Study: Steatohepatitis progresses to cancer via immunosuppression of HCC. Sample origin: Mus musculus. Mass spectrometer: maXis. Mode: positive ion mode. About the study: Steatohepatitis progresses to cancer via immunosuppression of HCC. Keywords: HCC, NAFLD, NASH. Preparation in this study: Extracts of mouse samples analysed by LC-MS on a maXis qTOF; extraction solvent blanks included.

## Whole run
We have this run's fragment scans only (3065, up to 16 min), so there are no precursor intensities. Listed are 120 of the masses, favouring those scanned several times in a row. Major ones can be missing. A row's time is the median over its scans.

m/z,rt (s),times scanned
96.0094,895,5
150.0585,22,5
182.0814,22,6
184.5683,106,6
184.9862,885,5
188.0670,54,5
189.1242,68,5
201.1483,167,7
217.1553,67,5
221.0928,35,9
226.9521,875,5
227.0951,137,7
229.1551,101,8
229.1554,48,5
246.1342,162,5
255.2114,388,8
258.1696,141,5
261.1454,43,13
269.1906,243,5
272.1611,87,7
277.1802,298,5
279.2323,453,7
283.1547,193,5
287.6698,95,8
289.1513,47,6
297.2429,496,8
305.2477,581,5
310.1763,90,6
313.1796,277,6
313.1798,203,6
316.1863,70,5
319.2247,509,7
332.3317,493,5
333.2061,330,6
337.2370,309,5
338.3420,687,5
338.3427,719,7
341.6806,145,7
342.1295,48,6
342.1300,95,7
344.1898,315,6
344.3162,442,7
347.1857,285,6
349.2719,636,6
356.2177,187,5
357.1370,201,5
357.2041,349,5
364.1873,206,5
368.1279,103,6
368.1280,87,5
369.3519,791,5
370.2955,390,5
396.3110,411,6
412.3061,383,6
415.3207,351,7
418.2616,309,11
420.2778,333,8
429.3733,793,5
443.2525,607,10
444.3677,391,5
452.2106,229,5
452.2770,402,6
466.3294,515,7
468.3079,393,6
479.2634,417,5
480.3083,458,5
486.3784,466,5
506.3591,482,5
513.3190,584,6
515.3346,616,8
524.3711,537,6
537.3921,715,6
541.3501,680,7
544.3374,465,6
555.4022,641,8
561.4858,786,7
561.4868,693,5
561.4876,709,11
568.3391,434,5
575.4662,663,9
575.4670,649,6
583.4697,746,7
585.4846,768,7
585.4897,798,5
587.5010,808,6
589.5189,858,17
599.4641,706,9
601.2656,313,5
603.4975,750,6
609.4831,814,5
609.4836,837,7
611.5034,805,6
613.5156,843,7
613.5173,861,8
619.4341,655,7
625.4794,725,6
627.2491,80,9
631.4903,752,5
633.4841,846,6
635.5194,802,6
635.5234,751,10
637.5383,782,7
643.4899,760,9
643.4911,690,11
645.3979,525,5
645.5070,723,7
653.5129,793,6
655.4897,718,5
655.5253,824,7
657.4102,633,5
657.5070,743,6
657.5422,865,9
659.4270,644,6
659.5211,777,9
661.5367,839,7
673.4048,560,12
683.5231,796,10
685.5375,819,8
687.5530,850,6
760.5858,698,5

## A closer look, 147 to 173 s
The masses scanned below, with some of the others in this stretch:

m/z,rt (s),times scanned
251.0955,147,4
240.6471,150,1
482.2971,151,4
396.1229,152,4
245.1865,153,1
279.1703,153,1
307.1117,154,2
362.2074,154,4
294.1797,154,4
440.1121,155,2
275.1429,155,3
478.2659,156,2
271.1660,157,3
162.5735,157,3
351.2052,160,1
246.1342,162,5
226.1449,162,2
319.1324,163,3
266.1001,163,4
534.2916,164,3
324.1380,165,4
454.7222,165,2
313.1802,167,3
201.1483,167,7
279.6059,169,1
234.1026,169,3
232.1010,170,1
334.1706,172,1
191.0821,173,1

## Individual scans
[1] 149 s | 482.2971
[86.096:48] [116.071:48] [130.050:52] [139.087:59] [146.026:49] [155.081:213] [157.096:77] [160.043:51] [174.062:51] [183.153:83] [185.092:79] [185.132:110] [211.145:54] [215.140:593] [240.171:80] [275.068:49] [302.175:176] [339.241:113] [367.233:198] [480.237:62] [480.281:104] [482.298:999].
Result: Ion C23H40N5O6+, likely [M+H]+ of C23H39N5O6; structure open. Likely class: Polypeptides. This scan alone may not settle the call.
Annotated peaks:
86.096: C5H12N+
116.071: C5H10NO2+
130.050: C5H8NO3+
139.087: C7H11N2O+
155.081: C7H11N2O2+
185.092: C8H13N2O3+
185.132: C14H17+
211.145: C11H19N2O2+
215.140: C10H19N2O3+
240.171: C12H22N3O2+
302.175: C18H24NO3+
367.233: C18H31N4O4+
482.298: precursor

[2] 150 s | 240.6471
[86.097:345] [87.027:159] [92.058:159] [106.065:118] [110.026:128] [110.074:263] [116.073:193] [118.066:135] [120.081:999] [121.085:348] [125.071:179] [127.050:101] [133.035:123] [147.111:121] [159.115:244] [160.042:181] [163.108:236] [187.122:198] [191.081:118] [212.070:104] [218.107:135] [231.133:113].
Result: No annotation.

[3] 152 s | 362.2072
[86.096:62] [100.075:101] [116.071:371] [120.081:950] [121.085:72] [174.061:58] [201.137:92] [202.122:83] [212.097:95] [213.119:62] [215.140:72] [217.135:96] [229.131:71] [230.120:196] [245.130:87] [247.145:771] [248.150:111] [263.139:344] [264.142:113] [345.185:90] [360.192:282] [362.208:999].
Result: [M+H]+ of C19H27N3O4; a weak lead is Val-Phe-Pro, CC(C)C(N)C(=O)NC(Cc1ccccc1)C(=O)N1CCCC1C(=O)O or something close to it. Likely class: Carboxylic acids and derivatives.
Annotated peaks:
86.096: C5H12N+
100.075: C5H10NO+
116.071: C5H10NO2+
120.081: C8H10N+
201.137: C13H17N2+
202.122: C13H16NO+
245.130: C14H17N2O2+
247.145: C14H19N2O2+
263.139: C14H19N2O3+
362.208: precursor

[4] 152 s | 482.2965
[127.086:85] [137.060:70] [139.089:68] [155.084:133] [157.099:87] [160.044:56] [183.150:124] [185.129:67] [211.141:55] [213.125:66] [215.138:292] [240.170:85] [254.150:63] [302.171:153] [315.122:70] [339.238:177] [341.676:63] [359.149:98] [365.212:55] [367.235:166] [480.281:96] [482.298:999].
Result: Ion C23H40N5O6+, likely [M+H]+ of C23H39N5O6; structure open. Likely class: Polypeptides. This scan alone may not settle the call.
Annotated peaks:
127.086: C6H11N2O+
137.060: C8H9O2+
183.150: C10H19N2O+
185.129: C9H17N2O2+
211.141: C6H19N4O4+
213.125: C13H15N3+•
215.138: C10H19N2O3+
240.170: C12H22N3O2+
254.150: C12H20N3O3+
302.171: C13H24N3O5+
339.238: C17H31N4O3+
365.212: C22H27N3O2+•
367.235: C18H31N4O4+
482.298: precursor

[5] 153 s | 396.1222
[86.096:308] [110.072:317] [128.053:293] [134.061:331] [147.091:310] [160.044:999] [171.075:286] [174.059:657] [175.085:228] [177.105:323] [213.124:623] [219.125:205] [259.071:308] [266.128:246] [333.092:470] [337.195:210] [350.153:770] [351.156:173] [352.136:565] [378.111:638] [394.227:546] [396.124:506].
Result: Ion C17H22N3O6S+, likely [M+H]+ of C17H21N3O6S; structure open.
Annotated peaks:
86.096: C5H12N+
128.053: C6H10NS+
134.061: C8H8NO+
174.059: C7H12NO2S+
177.105: C7H17N2OS+
213.124: C10H17N2O3+
219.125: C13H17NO2+•
259.071: C13H11N2O4+
266.128: C16H16N3O+
333.092: C16H17N2O4S+
378.111: C17H20N3O5S+
396.124: precursor

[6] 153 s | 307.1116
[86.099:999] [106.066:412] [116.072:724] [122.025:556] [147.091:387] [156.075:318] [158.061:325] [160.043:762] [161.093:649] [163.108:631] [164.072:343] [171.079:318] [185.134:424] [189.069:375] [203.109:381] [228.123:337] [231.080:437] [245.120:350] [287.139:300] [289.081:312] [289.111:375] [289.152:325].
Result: Fragments with one fitting formula: 163.108 C6H15N2O3+, 106.066 C7H8N+.

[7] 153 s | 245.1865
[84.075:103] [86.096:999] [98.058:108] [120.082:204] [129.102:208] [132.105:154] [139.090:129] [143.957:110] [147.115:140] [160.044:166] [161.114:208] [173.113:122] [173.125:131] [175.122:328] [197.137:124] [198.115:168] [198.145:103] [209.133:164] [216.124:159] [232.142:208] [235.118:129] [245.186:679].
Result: The ion is C12H25N2O3+. This scan alone may not settle the call.

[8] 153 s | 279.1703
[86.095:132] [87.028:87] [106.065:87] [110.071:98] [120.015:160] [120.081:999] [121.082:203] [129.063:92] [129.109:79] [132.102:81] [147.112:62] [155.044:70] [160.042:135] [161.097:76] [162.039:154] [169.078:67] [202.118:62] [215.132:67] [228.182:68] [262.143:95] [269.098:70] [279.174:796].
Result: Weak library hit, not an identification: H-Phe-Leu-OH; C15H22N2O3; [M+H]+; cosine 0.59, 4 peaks. Candidate ion formulas, none certain: C15H23N2O3+ 0.64. The first would be C15H22N2O3 as [M+H]+. If C15H23N2O3+: peaks explained: 262.143 C15H20NO3+, 132.102 C6H14NO2+, 120.081 C8H10N+, 106.065 C7H8N+.

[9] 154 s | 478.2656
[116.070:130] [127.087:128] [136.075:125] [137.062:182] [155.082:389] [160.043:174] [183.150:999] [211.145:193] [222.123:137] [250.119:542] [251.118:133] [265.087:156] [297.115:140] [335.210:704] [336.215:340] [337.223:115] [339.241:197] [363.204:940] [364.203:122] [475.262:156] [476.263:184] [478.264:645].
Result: Ion C23H36N5O6+, likely [M+H]+ of C23H35N5O6; structure open.
Annotated peaks:
116.070: C5H10NO2+
127.087: C6H11N2O+
136.075: C8H10NO+
155.082: C7H11N2O2+
183.150: C10H19N2O+
211.145: C11H19N2O2+
222.123: C11H16N3O2+
250.119: C12H16N3O3+
251.118: C16H15N2O+
337.223: C17H29N4O3+
363.204: C18H27N4O4+
364.203: C22H26N3O2+
478.264: precursor

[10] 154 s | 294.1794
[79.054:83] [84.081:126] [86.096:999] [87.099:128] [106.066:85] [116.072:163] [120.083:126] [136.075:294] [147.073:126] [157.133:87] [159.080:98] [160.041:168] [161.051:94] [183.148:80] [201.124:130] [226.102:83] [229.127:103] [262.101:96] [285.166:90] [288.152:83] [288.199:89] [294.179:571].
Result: Fragments with one fitting formula: 86.096 C5H12N+, 84.081 C5H10N+, 79.054 C6H7+.

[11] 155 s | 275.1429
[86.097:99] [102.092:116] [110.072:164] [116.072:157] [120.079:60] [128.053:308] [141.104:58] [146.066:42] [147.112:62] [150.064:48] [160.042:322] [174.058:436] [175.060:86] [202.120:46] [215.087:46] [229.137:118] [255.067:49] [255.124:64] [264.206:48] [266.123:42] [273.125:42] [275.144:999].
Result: Neutral losses: CH2O2 to 229.137. Fragments with one fitting formula: 102.092 C5H12NO+, 86.097 C5H12N+.

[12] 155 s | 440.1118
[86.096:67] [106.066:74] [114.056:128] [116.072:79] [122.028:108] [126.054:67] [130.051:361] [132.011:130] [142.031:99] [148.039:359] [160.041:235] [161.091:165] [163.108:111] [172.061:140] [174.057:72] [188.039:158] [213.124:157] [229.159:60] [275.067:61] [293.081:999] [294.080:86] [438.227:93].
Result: Fragments with one fitting formula: 130.051 C5H8NO3+, 114.056 C5H8NO2+, 106.066 C7H8N+, 86.096 C5H12N+.

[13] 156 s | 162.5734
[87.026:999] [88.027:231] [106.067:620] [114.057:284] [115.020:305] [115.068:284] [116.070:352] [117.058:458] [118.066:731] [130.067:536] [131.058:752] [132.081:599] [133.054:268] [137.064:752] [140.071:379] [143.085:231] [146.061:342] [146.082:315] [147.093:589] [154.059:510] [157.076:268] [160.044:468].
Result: Not annotated.

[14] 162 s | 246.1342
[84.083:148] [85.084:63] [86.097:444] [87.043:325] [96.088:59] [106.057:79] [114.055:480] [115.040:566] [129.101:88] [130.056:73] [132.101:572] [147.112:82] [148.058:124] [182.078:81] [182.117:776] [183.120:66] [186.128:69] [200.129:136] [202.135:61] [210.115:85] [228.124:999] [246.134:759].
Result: Ion C11H20NO5+, likely [M+H]+ of C11H19NO5; structure open. Likely class: Carboxylic acids and derivatives.
Annotated peaks:
86.097: C5H12N+
87.043: C4H7O2+
114.055: C5H8NO2+
115.040: C5H7O3+
182.117: C10H16NO2+
200.129: C10H18NO3+
228.124: C11H18NO4+
246.134: precursor
Ranked candidates for C11H19NO5 [M+H]+:
2-(4-carboxybutanoylamino)-3-methylpentanoic acid, CCC(C)C(NC(=O)CCCC(=O)O)C(=O)O (10%)
2-(4-carboxybutanoylamino)-4-methylpentanoic acid, CC(C)CC(NC(=O)CCCC(=O)O)C(=O)O (6%)
not listed (84%)

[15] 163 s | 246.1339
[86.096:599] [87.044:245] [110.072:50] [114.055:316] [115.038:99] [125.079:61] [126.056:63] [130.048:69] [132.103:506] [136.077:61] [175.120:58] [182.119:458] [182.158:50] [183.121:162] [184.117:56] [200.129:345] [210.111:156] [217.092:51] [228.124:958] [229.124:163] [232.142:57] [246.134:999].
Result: Ion C11H20NO5+, likely [M+H]+ of C11H19NO5; structure open. Likely class: Carboxylic acids and derivatives.
Annotated peaks:
86.096: C5H12N+
87.044: C4H7O2+
114.055: C5H8NO2+
132.103: C6H14NO2+
200.129: C10H18NO3+
228.124: C11H18NO4+
246.134: precursor
Ranked candidates for C11H19NO5 [M+H]+:
2-(4-carboxybutanoylamino)-3-methylpentanoic acid, CCC(C)C(NC(=O)CCCC(=O)O)C(=O)O (10%)
2-(4-carboxybutanoylamino)-4-methylpentanoic acid, CC(C)CC(NC(=O)CCCC(=O)O)C(=O)O (6%)
not listed (84%)

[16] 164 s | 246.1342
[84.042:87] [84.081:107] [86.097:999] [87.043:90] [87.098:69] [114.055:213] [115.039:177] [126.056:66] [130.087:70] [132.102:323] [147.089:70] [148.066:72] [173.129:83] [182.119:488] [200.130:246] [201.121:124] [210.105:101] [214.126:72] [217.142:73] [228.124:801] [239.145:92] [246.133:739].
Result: Ion C11H20NO5+, likely [M+H]+ of C11H19NO5; structure open. Likely class: Carboxylic acids and derivatives.
Annotated peaks:
84.081: C5H10N+
86.097: C5H12N+
114.055: C5H8NO2+
115.039: C5H7O3+
130.087: C6H12NO2+
132.102: C6H14NO2+
228.124: C11H18NO4+
246.133: precursor
Ranked candidates for C11H19NO5 [M+H]+:
2-(4-carboxybutanoylamino)-3-methylpentanoic acid, CCC(C)C(NC(=O)CCCC(=O)O)C(=O)O (10%)
2-(4-carboxybutanoylamino)-4-methylpentanoic acid, CC(C)CC(NC(=O)CCCC(=O)O)C(=O)O (6%)
not listed (84%)

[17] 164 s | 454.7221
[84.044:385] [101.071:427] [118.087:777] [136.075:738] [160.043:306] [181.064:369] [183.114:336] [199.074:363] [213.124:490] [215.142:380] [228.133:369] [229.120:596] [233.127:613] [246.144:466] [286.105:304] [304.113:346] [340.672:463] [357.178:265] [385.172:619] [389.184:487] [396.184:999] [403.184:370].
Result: Fragments with one fitting formula: 101.071 C4H9N2O+, 84.044 C4H6NO+.

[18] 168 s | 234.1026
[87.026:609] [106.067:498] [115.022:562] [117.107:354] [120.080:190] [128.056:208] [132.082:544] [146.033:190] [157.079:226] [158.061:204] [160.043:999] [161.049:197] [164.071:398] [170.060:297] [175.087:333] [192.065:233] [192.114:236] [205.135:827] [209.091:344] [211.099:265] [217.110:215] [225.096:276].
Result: Fragments with one fitting formula: 132.082 C9H10N+, 120.080 C8H10N+.

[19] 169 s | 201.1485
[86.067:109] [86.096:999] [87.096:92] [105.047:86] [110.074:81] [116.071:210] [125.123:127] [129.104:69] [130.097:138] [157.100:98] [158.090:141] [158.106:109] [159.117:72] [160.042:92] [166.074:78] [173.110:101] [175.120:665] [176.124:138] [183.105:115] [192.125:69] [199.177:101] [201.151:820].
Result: No annotation.

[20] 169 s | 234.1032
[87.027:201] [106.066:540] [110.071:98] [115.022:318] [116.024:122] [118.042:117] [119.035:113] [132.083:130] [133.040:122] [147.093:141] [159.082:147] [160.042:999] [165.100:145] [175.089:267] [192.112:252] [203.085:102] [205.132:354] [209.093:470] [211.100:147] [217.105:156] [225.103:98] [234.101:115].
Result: Fragments with one fitting formula: 110.071 C5H8N3+, 106.066 C7H8N+.

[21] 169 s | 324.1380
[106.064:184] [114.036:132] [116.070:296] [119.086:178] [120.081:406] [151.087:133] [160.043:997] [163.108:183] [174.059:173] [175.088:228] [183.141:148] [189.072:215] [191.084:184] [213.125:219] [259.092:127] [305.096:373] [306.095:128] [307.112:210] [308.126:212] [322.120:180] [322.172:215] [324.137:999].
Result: Ion C15H22N3O3S+, likely [M+H]+ of C15H21N3O3S; structure open. Likely class: Carboxylic acids and derivatives. This scan alone may not settle the call.
Annotated peaks:
119.086: C9H11+
120.081: C8H10N+
151.087: C8H11N2O+
160.043: C6H10NO2S+
163.108: C6H15N2O3+
174.059: C7H12NO2S+
175.088: C10H11N2O+
213.125: C13H15N3+•
259.092: C14H15N2OS+
307.112: C15H19N2O3S+
324.137: precursor
Ranked candidates for C15H21N3O3S [M+H]+:
CC1(C)SC(CNC(=O)C(N)c2ccccc2)NC1C(=O)O (30%)
CC1(C)SC(C(N)C(=O)NCc2ccccc2)NC1C(=O)O (3%)
not listed (67%)

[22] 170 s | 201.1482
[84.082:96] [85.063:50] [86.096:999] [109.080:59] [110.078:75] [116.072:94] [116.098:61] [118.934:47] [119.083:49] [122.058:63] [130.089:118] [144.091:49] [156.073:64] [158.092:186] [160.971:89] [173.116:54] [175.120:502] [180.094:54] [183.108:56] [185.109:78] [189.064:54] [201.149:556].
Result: Fragments with one fitting formula: 158.092 C6H12N3O2+.

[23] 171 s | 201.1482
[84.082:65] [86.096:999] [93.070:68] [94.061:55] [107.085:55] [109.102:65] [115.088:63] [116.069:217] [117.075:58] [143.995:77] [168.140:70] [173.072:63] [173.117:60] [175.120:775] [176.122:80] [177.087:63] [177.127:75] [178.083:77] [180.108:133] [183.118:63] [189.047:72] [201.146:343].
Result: Unknown.

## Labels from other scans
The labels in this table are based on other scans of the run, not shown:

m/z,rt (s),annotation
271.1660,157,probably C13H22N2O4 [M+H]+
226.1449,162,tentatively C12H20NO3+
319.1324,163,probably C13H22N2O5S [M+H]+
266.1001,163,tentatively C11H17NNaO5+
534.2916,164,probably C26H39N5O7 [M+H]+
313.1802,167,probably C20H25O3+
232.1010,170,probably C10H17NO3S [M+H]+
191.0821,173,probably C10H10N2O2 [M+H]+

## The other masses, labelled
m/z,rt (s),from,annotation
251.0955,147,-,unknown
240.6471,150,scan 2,unknown
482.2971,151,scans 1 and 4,probably C23H39N5O6 [M+H]+
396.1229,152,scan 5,probably C17H21N3O6S [M+H]+
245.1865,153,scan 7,probably C12H25N2O3+
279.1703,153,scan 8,unknown
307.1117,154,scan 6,unknown
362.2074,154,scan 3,"tentatively Val-Phe-Pro or an isomer, C19H27N3O4 [M+H]+"
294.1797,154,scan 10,unknown
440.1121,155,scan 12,unknown
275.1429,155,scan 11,unknown
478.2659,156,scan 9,probably C23H35N5O6 [M+H]+
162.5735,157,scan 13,unknown
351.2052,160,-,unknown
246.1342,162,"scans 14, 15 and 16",probably C11H19NO5 [M+H]+
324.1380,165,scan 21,probably C15H21N3O3S [M+H]+
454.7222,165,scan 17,unknown
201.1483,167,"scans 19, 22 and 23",unknown
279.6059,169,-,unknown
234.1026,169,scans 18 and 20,unknown
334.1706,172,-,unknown